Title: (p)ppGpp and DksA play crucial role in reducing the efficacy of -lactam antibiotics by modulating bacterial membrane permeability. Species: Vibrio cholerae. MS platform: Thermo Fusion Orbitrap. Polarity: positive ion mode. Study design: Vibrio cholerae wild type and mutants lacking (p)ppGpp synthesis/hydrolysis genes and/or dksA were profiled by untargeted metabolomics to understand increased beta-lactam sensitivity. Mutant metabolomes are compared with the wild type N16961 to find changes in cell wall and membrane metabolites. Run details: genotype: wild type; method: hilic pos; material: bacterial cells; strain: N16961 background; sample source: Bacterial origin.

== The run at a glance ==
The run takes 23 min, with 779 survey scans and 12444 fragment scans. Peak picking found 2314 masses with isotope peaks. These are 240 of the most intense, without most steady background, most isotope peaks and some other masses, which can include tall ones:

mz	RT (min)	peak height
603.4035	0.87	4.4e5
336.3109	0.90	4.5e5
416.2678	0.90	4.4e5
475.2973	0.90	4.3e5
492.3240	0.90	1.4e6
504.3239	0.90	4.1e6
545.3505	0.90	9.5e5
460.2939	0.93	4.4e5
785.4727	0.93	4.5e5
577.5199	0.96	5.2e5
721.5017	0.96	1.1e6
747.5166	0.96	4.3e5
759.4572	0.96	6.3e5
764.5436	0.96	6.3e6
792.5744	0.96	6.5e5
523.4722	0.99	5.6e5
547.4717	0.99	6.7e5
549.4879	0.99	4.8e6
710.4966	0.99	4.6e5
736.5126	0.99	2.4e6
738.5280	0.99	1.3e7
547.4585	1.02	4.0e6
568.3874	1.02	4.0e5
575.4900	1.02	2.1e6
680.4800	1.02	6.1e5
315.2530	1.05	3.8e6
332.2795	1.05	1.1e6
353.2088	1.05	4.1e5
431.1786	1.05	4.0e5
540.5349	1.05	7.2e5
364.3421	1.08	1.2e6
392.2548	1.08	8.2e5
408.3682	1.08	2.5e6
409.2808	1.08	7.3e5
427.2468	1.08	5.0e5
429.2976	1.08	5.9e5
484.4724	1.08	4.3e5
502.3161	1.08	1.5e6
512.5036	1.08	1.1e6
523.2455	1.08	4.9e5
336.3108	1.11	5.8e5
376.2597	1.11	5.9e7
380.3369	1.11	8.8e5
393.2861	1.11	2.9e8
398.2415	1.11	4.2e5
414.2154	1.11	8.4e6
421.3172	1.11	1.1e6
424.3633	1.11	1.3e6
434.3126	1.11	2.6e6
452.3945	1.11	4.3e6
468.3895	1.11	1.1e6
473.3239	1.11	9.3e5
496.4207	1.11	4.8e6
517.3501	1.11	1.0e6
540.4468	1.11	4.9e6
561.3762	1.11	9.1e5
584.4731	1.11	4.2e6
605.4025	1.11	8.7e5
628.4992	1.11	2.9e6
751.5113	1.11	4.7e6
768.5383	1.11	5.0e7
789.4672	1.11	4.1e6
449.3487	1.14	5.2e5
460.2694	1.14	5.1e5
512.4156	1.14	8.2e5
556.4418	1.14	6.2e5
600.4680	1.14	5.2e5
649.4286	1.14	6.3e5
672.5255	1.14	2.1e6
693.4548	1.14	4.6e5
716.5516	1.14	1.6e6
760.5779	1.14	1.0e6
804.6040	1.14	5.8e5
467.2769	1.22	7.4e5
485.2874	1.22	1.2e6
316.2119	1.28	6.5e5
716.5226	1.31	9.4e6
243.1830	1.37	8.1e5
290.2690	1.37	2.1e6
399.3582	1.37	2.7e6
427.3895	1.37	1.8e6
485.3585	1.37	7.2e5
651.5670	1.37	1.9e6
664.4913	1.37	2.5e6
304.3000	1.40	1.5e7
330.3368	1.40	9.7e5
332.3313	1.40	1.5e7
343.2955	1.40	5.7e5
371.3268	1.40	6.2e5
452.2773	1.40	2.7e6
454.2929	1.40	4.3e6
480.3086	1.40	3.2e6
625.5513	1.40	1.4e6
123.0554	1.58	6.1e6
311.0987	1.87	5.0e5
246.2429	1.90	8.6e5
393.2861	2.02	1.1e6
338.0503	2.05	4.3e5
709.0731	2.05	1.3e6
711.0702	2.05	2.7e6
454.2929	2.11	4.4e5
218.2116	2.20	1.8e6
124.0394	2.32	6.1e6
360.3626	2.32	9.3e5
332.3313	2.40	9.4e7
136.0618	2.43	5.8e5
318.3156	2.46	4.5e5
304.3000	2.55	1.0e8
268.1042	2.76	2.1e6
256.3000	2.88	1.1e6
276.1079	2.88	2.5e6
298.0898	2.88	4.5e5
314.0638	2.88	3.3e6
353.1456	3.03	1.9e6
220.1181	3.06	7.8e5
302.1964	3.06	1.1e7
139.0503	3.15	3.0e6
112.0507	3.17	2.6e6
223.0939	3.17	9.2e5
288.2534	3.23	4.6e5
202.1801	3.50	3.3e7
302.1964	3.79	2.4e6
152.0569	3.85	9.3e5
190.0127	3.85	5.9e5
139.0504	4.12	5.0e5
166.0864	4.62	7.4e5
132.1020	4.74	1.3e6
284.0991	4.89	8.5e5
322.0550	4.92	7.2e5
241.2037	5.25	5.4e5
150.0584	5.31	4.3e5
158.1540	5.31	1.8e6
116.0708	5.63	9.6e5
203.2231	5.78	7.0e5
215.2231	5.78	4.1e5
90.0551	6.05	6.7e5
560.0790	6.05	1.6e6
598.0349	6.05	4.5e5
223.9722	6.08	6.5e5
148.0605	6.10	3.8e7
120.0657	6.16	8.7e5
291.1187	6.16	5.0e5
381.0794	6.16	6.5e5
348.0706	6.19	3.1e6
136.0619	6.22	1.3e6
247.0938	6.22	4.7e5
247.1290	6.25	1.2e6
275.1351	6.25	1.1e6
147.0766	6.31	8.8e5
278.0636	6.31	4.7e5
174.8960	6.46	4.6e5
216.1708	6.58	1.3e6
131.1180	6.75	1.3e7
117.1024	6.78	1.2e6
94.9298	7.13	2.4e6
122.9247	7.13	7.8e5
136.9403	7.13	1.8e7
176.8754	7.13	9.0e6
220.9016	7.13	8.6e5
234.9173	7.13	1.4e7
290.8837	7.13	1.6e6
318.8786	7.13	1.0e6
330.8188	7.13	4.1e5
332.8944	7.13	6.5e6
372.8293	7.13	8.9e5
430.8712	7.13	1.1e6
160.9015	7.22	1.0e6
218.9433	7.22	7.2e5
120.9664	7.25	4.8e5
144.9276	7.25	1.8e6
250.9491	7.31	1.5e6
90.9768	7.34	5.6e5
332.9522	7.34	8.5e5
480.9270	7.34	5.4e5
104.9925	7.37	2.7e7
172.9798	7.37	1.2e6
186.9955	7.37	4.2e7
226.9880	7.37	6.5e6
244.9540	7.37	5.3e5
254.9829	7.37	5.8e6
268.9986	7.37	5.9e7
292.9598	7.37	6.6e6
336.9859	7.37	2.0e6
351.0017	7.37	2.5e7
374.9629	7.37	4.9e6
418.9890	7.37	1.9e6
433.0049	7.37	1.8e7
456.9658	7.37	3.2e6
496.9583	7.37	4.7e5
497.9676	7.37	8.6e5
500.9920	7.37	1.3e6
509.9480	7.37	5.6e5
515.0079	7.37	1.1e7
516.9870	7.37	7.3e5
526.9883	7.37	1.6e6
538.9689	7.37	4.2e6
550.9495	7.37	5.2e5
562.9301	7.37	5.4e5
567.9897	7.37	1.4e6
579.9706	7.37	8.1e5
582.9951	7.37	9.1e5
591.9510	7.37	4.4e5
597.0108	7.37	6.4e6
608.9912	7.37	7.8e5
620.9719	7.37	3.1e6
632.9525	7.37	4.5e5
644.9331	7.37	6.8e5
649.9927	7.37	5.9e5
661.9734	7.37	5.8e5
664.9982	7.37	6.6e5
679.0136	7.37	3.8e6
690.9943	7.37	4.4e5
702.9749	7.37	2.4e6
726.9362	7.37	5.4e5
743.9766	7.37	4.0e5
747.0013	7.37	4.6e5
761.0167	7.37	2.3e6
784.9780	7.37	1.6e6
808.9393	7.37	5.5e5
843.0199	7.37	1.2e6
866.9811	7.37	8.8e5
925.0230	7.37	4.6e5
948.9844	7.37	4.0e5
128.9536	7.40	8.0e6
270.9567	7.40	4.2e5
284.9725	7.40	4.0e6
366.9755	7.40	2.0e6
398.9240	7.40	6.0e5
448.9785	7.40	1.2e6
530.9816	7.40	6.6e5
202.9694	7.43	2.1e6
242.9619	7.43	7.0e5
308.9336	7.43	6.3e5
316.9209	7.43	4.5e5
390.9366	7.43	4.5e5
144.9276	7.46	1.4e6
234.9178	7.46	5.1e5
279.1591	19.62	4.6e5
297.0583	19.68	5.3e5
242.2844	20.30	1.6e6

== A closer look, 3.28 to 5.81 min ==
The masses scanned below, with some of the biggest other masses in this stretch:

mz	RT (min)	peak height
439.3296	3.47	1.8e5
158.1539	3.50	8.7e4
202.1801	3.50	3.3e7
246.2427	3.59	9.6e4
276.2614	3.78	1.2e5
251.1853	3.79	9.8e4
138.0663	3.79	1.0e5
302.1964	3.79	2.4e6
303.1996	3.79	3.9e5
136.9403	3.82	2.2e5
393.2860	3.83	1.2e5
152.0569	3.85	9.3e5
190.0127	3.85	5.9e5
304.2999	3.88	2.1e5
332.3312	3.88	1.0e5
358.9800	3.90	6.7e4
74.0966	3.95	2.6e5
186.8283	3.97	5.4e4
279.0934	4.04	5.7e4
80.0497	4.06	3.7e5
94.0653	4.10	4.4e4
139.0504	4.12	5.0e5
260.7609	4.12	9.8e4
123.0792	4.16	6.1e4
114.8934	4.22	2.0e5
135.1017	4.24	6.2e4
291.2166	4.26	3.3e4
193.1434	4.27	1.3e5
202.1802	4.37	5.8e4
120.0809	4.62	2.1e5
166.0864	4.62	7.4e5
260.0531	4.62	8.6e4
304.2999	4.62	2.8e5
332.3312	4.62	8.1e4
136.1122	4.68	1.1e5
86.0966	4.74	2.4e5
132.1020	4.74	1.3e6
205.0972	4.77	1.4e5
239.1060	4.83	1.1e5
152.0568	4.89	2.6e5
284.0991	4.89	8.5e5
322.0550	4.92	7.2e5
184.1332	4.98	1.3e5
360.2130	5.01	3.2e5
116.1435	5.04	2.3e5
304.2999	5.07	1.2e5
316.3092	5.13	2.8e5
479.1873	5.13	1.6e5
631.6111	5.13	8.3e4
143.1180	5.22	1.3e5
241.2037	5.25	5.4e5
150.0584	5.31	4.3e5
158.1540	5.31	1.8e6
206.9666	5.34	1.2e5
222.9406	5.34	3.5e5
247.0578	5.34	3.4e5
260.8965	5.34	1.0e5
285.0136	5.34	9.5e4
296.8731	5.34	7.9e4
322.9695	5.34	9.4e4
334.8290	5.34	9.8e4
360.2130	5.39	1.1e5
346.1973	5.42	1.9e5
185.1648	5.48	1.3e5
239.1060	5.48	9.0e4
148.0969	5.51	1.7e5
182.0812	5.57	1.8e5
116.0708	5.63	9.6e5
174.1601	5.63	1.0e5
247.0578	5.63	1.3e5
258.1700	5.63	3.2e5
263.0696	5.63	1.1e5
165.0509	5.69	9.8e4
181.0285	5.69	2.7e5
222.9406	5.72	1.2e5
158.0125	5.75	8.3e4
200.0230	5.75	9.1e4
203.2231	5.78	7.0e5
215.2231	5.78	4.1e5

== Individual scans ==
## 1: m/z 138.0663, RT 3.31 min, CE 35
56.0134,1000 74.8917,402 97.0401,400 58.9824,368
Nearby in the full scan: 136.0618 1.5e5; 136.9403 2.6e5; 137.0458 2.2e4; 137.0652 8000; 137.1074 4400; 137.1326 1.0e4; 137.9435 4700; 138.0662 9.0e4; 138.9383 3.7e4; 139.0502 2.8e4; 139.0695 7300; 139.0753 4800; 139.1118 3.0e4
Ion formula C6H8N3O+; adduct and structure open.
Peak assignments:
  56.0134: C2H2NO+ (C4H6N2 lost)
  97.0401: C4H5N2O+ (C2H3N lost)

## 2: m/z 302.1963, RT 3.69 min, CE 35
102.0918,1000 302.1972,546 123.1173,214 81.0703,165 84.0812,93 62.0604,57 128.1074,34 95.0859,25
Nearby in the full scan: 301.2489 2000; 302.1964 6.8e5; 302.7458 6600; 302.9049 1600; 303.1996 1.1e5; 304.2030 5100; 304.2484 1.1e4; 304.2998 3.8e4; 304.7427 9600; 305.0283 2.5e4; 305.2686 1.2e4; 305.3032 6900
Tentatively CC1(C)CC(OC(=O)CCC(=O)O)CC(C)(C)N1CCO (C15H27NO5, [M+H]+).
Peak assignments:
  62.0604: C2H8NO+
  81.0703: C6H9+
  84.0812: C5H10N+
  102.0918: C5H12NO+
  123.1173: C9H15+
  302.1972: precursor
Structure candidates for C15H27NO5 [M+H]+, most likely first:
  CC1(C)CC(OC(=O)CCC(=O)O)CC(C)(C)N1CCO: 0.64
  CC1(C)CC(O)CC(C)(C)N1CCOC(=O)CCC(=O)O: 0.05
  CCON1C(C)(C)CC(OC(=O)CCC(=O)O)CC1(C)C: 0.04
  CC(O)N1C(C)(C)CC(OC(=O)CCC(=O)O)CC1(C)C: 0.03
  not listed: 0.24

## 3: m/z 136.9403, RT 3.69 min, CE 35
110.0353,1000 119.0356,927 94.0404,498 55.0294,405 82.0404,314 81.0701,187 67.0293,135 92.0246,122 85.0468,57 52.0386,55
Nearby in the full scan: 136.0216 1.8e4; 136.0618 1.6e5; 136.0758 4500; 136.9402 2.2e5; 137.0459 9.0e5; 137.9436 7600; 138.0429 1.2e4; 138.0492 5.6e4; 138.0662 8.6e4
No annotation. The spectrum may be mixed.

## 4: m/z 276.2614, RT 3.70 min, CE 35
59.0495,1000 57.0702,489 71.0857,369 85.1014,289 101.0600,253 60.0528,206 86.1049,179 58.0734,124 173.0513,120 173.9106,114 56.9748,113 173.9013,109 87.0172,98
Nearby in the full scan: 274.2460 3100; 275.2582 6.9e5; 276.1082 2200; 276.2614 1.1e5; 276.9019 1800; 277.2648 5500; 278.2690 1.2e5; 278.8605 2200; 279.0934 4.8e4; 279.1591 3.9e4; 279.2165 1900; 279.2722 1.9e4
Likely formula C16H34O3 ([M+H]+, ion C16H35O3+). The selected precursor is its M+1 isotope peak.

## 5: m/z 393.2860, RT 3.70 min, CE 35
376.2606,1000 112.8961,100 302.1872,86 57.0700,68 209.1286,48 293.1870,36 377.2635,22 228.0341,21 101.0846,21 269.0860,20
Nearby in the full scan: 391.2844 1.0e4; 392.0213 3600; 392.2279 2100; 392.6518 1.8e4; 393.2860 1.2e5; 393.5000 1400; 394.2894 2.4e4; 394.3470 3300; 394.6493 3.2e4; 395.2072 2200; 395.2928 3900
[M+NH4]+ of C21H33N3O3; a weak lead is CC(C)(C)C(=O)Nc1cc(NC(=O)C(C)(C)C)cc(NC(=O)C(C)(C)C)c1 or something close to it.
Peak assignments:
  57.0700: C4H9+
  209.1286: C11H17N2O2+
  376.2606: C21H34N3O3+ (NH3 lost)
Structure candidates for C21H33N3O3 [M+NH4]+, most likely first:
  CC(C)(C)C(=O)Nc1cc(NC(=O)C(C)(C)C)cc(NC(=O)C(C)(C)C)c1: 0.36
  not listed: 0.64

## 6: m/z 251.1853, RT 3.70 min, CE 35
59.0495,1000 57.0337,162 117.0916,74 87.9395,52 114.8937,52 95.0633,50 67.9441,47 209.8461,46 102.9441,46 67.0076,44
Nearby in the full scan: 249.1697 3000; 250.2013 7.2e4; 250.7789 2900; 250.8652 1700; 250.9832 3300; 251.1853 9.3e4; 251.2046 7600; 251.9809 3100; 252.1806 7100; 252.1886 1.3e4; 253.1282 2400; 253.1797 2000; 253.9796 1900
[M+H]+ of C12H26O5; a weak lead is Tetrapropylene glycol, CC(O)COC(C)COC(C)COC(C)CO or something close to it. Likely class: Organooxygen compounds.
Peak assignments:
  57.0337: C3H5O+
  59.0495: C3H7O+
  117.0916: C6H13O2+
Structure candidates for C12H26O5 [M+H]+, most likely first:
  Tetrapropylene glycol, CC(O)COC(C)COC(C)COC(C)CO: 0.38
  CC(O)COCC(C)OC(C)COCC(C)O: 0.07
  1-[2-[2-(2-hydroxypropoxy)propoxy]propoxy]propan-2-ol, CC(O)COCC(C)OCC(C)OCC(C)O: 0.06
  3-[3-[3-(3-hydroxypropoxy)propoxy]propoxy]propan-1-ol, OCCCOCCCOCCCOCCCO: 0.04
  not listed: 0.45

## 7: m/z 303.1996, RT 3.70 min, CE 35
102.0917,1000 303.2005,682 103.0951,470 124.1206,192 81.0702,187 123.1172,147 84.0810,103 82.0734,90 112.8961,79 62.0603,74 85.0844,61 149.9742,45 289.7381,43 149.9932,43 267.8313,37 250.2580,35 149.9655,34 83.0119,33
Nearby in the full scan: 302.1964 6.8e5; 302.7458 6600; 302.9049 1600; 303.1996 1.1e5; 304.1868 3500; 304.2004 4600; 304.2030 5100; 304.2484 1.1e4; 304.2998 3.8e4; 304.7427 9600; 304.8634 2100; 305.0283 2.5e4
Tentatively CC1(C)CC(OC(=O)CCC(=O)O)CC(C)(C)N1CCO (C15H27NO5, [M+H]+). The selected precursor is its M+1 isotope peak.

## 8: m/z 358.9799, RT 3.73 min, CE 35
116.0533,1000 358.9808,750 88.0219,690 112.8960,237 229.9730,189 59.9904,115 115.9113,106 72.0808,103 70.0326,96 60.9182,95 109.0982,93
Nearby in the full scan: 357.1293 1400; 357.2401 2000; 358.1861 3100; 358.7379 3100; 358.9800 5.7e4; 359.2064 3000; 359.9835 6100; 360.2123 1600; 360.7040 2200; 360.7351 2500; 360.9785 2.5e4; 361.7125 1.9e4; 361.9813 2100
Probably not a sample metabolite as such: aluminium adduct ion, AlC15H8O7S+.

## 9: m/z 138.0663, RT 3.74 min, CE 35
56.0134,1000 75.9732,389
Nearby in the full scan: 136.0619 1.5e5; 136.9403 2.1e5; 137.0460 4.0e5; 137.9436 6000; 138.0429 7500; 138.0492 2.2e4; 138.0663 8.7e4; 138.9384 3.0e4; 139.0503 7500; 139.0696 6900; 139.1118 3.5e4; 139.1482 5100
Ion formula C6H8N3O+; adduct and structure open. A better scan would help confirm this.
Peak assignments:
  56.0134: C2H2NO+ (C4H6N2 lost)

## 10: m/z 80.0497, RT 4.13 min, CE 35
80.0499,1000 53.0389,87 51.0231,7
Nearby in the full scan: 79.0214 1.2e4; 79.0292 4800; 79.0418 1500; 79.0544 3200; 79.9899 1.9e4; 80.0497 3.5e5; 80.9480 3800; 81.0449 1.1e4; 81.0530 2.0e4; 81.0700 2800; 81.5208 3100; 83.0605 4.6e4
Ion formula C5H6N+; adduct and structure open.
Peak assignments:
  51.0231: C4H3+ (CH3N lost)
  53.0389: C4H5+ (HCN lost)
  80.0499: precursor

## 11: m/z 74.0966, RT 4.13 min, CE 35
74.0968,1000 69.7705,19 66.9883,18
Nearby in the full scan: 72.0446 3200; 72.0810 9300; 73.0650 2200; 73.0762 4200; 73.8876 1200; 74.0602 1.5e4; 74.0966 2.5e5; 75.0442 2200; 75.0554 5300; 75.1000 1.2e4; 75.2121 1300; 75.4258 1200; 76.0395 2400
Tentative composition C4H12N+. A better scan would help confirm this.

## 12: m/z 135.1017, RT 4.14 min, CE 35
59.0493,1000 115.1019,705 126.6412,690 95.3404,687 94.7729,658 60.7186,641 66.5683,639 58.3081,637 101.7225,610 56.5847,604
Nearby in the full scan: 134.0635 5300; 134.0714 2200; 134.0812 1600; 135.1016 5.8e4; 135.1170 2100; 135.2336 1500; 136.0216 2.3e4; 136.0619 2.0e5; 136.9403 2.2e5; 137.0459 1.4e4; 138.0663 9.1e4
Ion formula C6H15O3+; adduct and structure open. A better scan would help confirm this. Some main peaks are unassigned, so the spectrum may be mixed.

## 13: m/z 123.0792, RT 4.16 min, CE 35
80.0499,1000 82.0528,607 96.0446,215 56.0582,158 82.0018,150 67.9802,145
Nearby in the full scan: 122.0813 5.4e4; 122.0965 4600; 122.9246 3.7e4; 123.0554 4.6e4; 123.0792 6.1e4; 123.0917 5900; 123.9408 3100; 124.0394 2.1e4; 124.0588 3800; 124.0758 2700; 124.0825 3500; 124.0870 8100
By mass alone: 80.0499 C5H6N+. The spectrum may be mixed.

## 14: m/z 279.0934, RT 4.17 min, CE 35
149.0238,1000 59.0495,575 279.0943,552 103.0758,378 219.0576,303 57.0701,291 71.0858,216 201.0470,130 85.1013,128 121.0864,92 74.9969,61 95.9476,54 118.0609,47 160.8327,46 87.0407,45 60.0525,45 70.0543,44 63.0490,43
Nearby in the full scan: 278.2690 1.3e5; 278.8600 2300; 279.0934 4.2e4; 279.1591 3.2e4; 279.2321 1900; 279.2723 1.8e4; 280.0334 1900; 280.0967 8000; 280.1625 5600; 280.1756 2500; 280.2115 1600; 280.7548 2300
Tentative composition C18H16OP+. The spectrum may be mixed.

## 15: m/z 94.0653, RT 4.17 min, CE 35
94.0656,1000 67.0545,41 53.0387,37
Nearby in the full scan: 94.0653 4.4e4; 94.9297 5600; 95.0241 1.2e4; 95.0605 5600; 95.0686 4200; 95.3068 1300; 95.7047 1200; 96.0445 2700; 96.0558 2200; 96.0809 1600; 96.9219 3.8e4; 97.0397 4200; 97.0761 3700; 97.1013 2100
Ion formula C6H8N+; adduct and structure open.
Peak assignments:
  53.0387: C4H5+ (C2H3N lost)
  67.0545: C5H7+ (HCN lost)
  94.0656: precursor

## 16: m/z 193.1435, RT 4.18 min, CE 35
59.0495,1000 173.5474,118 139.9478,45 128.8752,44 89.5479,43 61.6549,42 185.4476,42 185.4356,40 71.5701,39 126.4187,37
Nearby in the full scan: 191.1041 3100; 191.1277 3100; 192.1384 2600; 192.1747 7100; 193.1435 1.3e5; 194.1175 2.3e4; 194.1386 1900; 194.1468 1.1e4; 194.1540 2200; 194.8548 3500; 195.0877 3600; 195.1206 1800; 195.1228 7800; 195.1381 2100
Ion formula C9H21O4+; adduct and structure open.
Peak assignments:
  59.0495: C3H7O+

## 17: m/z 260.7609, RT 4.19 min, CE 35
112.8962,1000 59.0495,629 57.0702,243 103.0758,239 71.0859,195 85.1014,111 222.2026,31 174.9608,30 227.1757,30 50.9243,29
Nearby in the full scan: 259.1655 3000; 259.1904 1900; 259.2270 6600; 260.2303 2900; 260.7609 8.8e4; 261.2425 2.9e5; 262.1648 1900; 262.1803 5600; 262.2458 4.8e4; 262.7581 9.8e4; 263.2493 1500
By mass alone: 59.0495 C3H7O+, 57.0702 C4H9+. The spectrum may be mixed.

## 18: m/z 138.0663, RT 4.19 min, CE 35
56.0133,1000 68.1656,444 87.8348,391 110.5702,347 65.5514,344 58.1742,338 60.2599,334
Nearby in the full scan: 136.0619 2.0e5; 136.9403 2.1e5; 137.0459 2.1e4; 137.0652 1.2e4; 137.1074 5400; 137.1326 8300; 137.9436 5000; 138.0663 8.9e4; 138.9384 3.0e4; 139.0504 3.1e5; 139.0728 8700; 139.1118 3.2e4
Ion formula C6H8N3O+; adduct and structure open. A better scan would help confirm this. Some main peaks are unassigned, so the spectrum may be mixed.

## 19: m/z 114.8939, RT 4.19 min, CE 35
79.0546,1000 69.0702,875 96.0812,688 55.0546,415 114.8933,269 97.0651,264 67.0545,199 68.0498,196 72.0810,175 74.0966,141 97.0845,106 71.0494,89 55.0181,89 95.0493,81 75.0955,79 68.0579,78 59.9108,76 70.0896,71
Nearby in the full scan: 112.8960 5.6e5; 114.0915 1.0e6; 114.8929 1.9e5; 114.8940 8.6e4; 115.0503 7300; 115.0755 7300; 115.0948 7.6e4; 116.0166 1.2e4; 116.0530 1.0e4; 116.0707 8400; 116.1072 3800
Unknown.

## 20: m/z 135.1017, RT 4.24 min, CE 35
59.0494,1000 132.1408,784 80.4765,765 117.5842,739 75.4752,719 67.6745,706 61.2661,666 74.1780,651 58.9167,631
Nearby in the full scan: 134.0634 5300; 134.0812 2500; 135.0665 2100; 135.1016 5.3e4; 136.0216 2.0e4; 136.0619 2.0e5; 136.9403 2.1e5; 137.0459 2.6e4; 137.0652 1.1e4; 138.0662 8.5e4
Likely formula C6H14O3 ([M+H]+, ion C6H15O3+). Some main peaks are unassigned, so the spectrum may be mixed.

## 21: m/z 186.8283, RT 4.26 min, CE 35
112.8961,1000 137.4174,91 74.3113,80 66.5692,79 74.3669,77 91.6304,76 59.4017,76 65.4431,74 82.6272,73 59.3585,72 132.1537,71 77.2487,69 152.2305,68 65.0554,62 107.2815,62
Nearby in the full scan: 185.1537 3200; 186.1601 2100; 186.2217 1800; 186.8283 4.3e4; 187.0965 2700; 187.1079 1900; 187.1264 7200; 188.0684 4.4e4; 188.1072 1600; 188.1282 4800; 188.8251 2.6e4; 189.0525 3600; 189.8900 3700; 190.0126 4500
Likely inorganic or metal-containing ion. A better scan would help confirm this.

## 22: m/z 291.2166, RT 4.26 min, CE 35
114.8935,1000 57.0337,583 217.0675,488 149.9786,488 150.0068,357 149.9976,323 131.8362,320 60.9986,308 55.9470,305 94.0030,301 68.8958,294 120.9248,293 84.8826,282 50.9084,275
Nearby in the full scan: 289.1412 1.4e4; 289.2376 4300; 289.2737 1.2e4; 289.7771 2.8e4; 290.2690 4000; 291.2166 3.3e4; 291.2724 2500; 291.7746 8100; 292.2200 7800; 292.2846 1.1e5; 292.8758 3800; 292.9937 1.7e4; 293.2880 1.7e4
Tentative composition C15H31O5+. A better scan would help confirm this. Some main peaks are unassigned, so the spectrum may be mixed.

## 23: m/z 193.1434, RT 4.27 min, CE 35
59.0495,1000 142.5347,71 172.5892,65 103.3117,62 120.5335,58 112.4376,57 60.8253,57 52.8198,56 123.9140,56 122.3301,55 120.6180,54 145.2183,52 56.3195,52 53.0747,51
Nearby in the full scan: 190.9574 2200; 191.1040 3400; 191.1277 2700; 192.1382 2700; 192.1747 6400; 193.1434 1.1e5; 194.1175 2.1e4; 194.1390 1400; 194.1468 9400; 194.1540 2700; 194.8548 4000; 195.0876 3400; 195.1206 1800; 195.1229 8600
Ion formula C9H21O4+; adduct and structure open.
Peak assignments:
  59.0495: C3H7O+

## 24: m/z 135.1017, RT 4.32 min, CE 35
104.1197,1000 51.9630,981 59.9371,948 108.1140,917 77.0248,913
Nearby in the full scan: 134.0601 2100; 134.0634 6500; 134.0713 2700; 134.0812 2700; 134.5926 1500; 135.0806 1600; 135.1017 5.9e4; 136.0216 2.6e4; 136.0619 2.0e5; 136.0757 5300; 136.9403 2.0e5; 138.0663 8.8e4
Tentative composition C6H15O3+. Some main peaks are unassigned, so the spectrum may be mixed.

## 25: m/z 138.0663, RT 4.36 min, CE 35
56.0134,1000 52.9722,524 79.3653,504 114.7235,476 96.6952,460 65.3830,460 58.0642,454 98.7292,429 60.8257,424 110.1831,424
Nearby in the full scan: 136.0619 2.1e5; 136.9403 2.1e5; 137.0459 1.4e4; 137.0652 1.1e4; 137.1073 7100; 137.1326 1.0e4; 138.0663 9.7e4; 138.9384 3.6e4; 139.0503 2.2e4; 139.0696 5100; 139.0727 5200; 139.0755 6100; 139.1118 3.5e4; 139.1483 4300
Tentative composition C6H8N3O+. Some main peaks are unassigned, so the spectrum may be mixed.

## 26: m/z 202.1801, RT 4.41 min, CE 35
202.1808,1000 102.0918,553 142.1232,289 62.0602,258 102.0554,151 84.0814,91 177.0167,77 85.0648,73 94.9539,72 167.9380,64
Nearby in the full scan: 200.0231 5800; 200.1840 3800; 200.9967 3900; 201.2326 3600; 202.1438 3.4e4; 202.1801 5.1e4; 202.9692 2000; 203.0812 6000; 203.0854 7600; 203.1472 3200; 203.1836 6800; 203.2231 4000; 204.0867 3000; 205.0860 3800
[M+H]+ of C11H23NO2, probably 4-Hydroxy-1-(2-hydroxyethyl)-2,2,6,6-tetramethylpiperidine, CC1(C)CC(O)CC(C)(C)N1CCO.
Peak assignments:
  62.0602: C2H8NO+
  84.0814: C5H10N+ tetrahydropyridinium (piperidine type)
  85.0648: C5H9O+
  102.0554: C4H8NO2+
  102.0918: C5H12NO+
  142.1232: C8H16NO+ (C3H8O lost)
  202.1808: precursor
Structure candidates for C11H23NO2 [M+H]+, most likely first:
  4-Hydroxy-1-(2-hydroxyethyl)-2,2,6,6-tetramethylpiperidine, CC1(C)CC(O)CC(C)(C)N1CCO: 0.84
  1-(1-hydroxyethyl)-2,2,6,6-tetramethylpiperidin-4-ol, CC(O)N1C(C)(C)CC(O)CC1(C)C: 0.04
  not listed: 0.12

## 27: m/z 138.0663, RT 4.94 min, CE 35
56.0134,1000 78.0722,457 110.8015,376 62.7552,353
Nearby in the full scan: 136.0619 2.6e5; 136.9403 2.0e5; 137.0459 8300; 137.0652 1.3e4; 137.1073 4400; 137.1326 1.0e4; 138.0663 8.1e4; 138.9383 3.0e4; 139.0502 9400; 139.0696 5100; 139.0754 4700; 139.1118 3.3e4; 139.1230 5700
Ion formula C6H8N3O+; adduct and structure open. A better scan would help confirm this.

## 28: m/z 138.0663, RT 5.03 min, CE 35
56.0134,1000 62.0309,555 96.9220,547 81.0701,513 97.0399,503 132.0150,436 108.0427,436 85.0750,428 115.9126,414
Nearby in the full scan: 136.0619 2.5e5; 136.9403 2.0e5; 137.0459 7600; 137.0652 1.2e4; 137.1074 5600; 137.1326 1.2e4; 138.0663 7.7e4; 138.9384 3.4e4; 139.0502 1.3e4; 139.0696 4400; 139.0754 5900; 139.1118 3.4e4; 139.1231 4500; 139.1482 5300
Tentative composition C6H8N3O+. Some main peaks are unassigned, so the spectrum may be mixed.

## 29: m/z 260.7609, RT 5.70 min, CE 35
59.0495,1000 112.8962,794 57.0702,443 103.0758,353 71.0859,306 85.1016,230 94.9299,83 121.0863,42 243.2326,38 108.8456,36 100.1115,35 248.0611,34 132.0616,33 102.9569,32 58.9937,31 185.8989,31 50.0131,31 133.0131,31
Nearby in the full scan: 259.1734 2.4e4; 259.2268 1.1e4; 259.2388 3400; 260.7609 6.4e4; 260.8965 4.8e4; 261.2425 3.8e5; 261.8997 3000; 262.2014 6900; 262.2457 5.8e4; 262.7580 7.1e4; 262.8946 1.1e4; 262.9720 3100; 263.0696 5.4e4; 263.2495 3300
By mass alone: 59.0495 C3H7O+, 57.0702 C4H9+. The spectrum may be mixed.

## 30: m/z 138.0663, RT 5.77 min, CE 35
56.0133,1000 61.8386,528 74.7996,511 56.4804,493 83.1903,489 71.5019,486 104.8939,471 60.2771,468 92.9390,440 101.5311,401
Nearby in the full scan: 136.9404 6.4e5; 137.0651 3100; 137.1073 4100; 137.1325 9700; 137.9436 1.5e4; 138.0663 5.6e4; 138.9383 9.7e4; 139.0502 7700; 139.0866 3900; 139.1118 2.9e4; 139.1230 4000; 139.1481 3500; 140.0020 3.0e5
Ion formula C6H8N3O+; adduct and structure open. Some main peaks are unassigned, so the spectrum may be mixed.

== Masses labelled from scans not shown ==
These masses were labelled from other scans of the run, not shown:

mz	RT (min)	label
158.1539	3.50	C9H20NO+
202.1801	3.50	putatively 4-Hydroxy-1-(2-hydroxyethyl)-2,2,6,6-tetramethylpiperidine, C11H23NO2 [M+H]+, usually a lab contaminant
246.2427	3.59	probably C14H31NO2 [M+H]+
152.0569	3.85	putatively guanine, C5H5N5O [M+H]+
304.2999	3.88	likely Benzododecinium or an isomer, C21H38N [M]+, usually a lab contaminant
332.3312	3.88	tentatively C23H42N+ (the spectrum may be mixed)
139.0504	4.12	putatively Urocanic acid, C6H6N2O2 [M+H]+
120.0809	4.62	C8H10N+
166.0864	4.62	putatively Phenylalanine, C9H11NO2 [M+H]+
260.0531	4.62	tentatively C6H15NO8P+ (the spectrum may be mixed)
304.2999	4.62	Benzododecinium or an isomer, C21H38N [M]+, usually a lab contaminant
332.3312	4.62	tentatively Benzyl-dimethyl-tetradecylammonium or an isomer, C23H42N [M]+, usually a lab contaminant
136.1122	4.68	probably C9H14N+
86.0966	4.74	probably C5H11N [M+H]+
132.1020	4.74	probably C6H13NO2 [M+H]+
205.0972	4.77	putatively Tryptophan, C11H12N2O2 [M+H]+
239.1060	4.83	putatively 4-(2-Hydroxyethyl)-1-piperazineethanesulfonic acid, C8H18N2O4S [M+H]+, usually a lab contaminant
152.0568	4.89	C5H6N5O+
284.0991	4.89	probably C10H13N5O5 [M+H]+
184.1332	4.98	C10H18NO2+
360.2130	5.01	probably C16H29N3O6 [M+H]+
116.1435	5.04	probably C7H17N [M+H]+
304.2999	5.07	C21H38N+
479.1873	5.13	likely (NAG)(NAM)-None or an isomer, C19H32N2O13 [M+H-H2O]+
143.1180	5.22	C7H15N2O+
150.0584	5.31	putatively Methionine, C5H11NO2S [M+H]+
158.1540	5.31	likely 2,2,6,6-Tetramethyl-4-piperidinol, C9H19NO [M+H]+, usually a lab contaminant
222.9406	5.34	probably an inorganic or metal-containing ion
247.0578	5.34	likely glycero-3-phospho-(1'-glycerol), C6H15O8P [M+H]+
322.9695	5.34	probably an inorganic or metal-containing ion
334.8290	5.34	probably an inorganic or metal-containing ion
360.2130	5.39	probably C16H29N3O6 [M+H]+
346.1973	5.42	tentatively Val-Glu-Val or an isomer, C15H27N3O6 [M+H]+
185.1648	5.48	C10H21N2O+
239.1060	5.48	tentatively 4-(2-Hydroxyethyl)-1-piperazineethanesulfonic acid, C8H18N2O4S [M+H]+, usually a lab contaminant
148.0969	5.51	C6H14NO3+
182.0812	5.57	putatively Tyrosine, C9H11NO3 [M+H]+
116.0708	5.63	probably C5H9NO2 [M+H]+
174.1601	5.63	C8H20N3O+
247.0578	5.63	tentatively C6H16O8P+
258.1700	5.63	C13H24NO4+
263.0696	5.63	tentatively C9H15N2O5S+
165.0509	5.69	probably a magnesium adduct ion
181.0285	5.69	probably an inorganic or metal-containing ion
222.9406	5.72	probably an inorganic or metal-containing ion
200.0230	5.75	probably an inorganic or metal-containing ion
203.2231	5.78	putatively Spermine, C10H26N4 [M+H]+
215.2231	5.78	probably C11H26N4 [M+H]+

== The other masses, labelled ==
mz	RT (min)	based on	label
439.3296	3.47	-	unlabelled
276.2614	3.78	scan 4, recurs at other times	perhaps an isotope peak of C16H35O3+ (perhaps background, or a peak's tail)
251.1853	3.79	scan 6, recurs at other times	tentatively Tetrapropylene glycol or an isomer, C12H26O5 [M+H]+, usually a lab contaminant (perhaps background, or a peak's tail)
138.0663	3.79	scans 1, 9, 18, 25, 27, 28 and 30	C6H8N3O+
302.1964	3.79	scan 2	tentatively CC1(C)CC(OC(=O)CCC(=O)O)CC(C)(C)N1CCO, C15H27NO5 [M+H]+, usually a lab contaminant
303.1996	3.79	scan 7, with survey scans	probably an isotope peak of 302.1964
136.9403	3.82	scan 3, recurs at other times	unlabelled (perhaps background, or a peak's tail)
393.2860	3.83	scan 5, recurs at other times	tentatively CC(C)(C)C(=O)Nc1cc(NC(=O)C(C)(C)C)cc(NC(=O)C(C)(C)C)c1 or an isomer, C21H33N3O3 [M+NH4]+, usually a lab contaminant (perhaps background, or a peak's tail)
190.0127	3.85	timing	probably [M+K]+ of the molecule that gives 152.0569 (putatively guanine)
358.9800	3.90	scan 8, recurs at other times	probably an aluminium adduct ion (perhaps background, or a peak's tail)
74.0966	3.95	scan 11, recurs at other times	tentatively C4H12N+ (perhaps background, or a peak's tail)
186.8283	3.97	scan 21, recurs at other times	probably an inorganic or metal-containing ion (perhaps background, or a peak's tail)
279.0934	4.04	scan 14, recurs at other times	tentatively C18H16OP+ (the spectrum may be mixed) (perhaps background, or a peak's tail)
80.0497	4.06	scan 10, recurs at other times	C5H6N+ (perhaps background, or a peak's tail)
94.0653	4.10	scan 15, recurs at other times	C6H8N+ (perhaps background, or a peak's tail)
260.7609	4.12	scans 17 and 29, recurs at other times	unlabelled (perhaps background, or a peak's tail)
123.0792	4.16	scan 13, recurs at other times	unlabelled (perhaps background, or a peak's tail)
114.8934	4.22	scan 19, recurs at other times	unlabelled (perhaps background, or a peak's tail)
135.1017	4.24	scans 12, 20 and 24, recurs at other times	probably C6H14O3 [M+H]+ (the spectrum may be mixed) (perhaps background, or a peak's tail)
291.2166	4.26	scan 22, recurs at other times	tentatively C15H31O5+ (the spectrum may be mixed) (perhaps background, or a peak's tail)
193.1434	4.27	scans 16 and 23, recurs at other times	C9H21O4+ (perhaps background, or a peak's tail)
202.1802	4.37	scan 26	likely 4-Hydroxy-1-(2-hydroxyethyl)-2,2,6,6-tetramethylpiperidine, C11H23NO2 [M+H]+, usually a lab contaminant
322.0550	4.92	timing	probably [M+K]+ of the molecule that gives 284.0991 (C10H13N5O5)
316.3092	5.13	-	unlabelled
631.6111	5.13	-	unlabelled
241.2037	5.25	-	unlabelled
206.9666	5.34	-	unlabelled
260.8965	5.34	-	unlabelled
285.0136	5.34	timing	probably [M+K]+ of the molecule that gives 247.0578 (likely glycero-3-phospho-(1'-glycerol))
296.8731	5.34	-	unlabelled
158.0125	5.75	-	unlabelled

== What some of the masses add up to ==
- At 3.85 min, 2 masses probably come from one molecule, putatively guanine (C5H5N5O): 152.0569 [M+H]+ and 190.0127 [M+K]+.
- At 4.89 min, 2 masses probably come from one molecule, C10H13N5O5: 284.0991 [M+H]+ and 322.0550 [M+K]+.
- At 5.34 min, 2 masses probably come from one molecule, likely glycero-3-phospho-(1'-glycerol) (C6H15O8P): 247.0578 [M+H]+ and 285.0136 [M+K]+.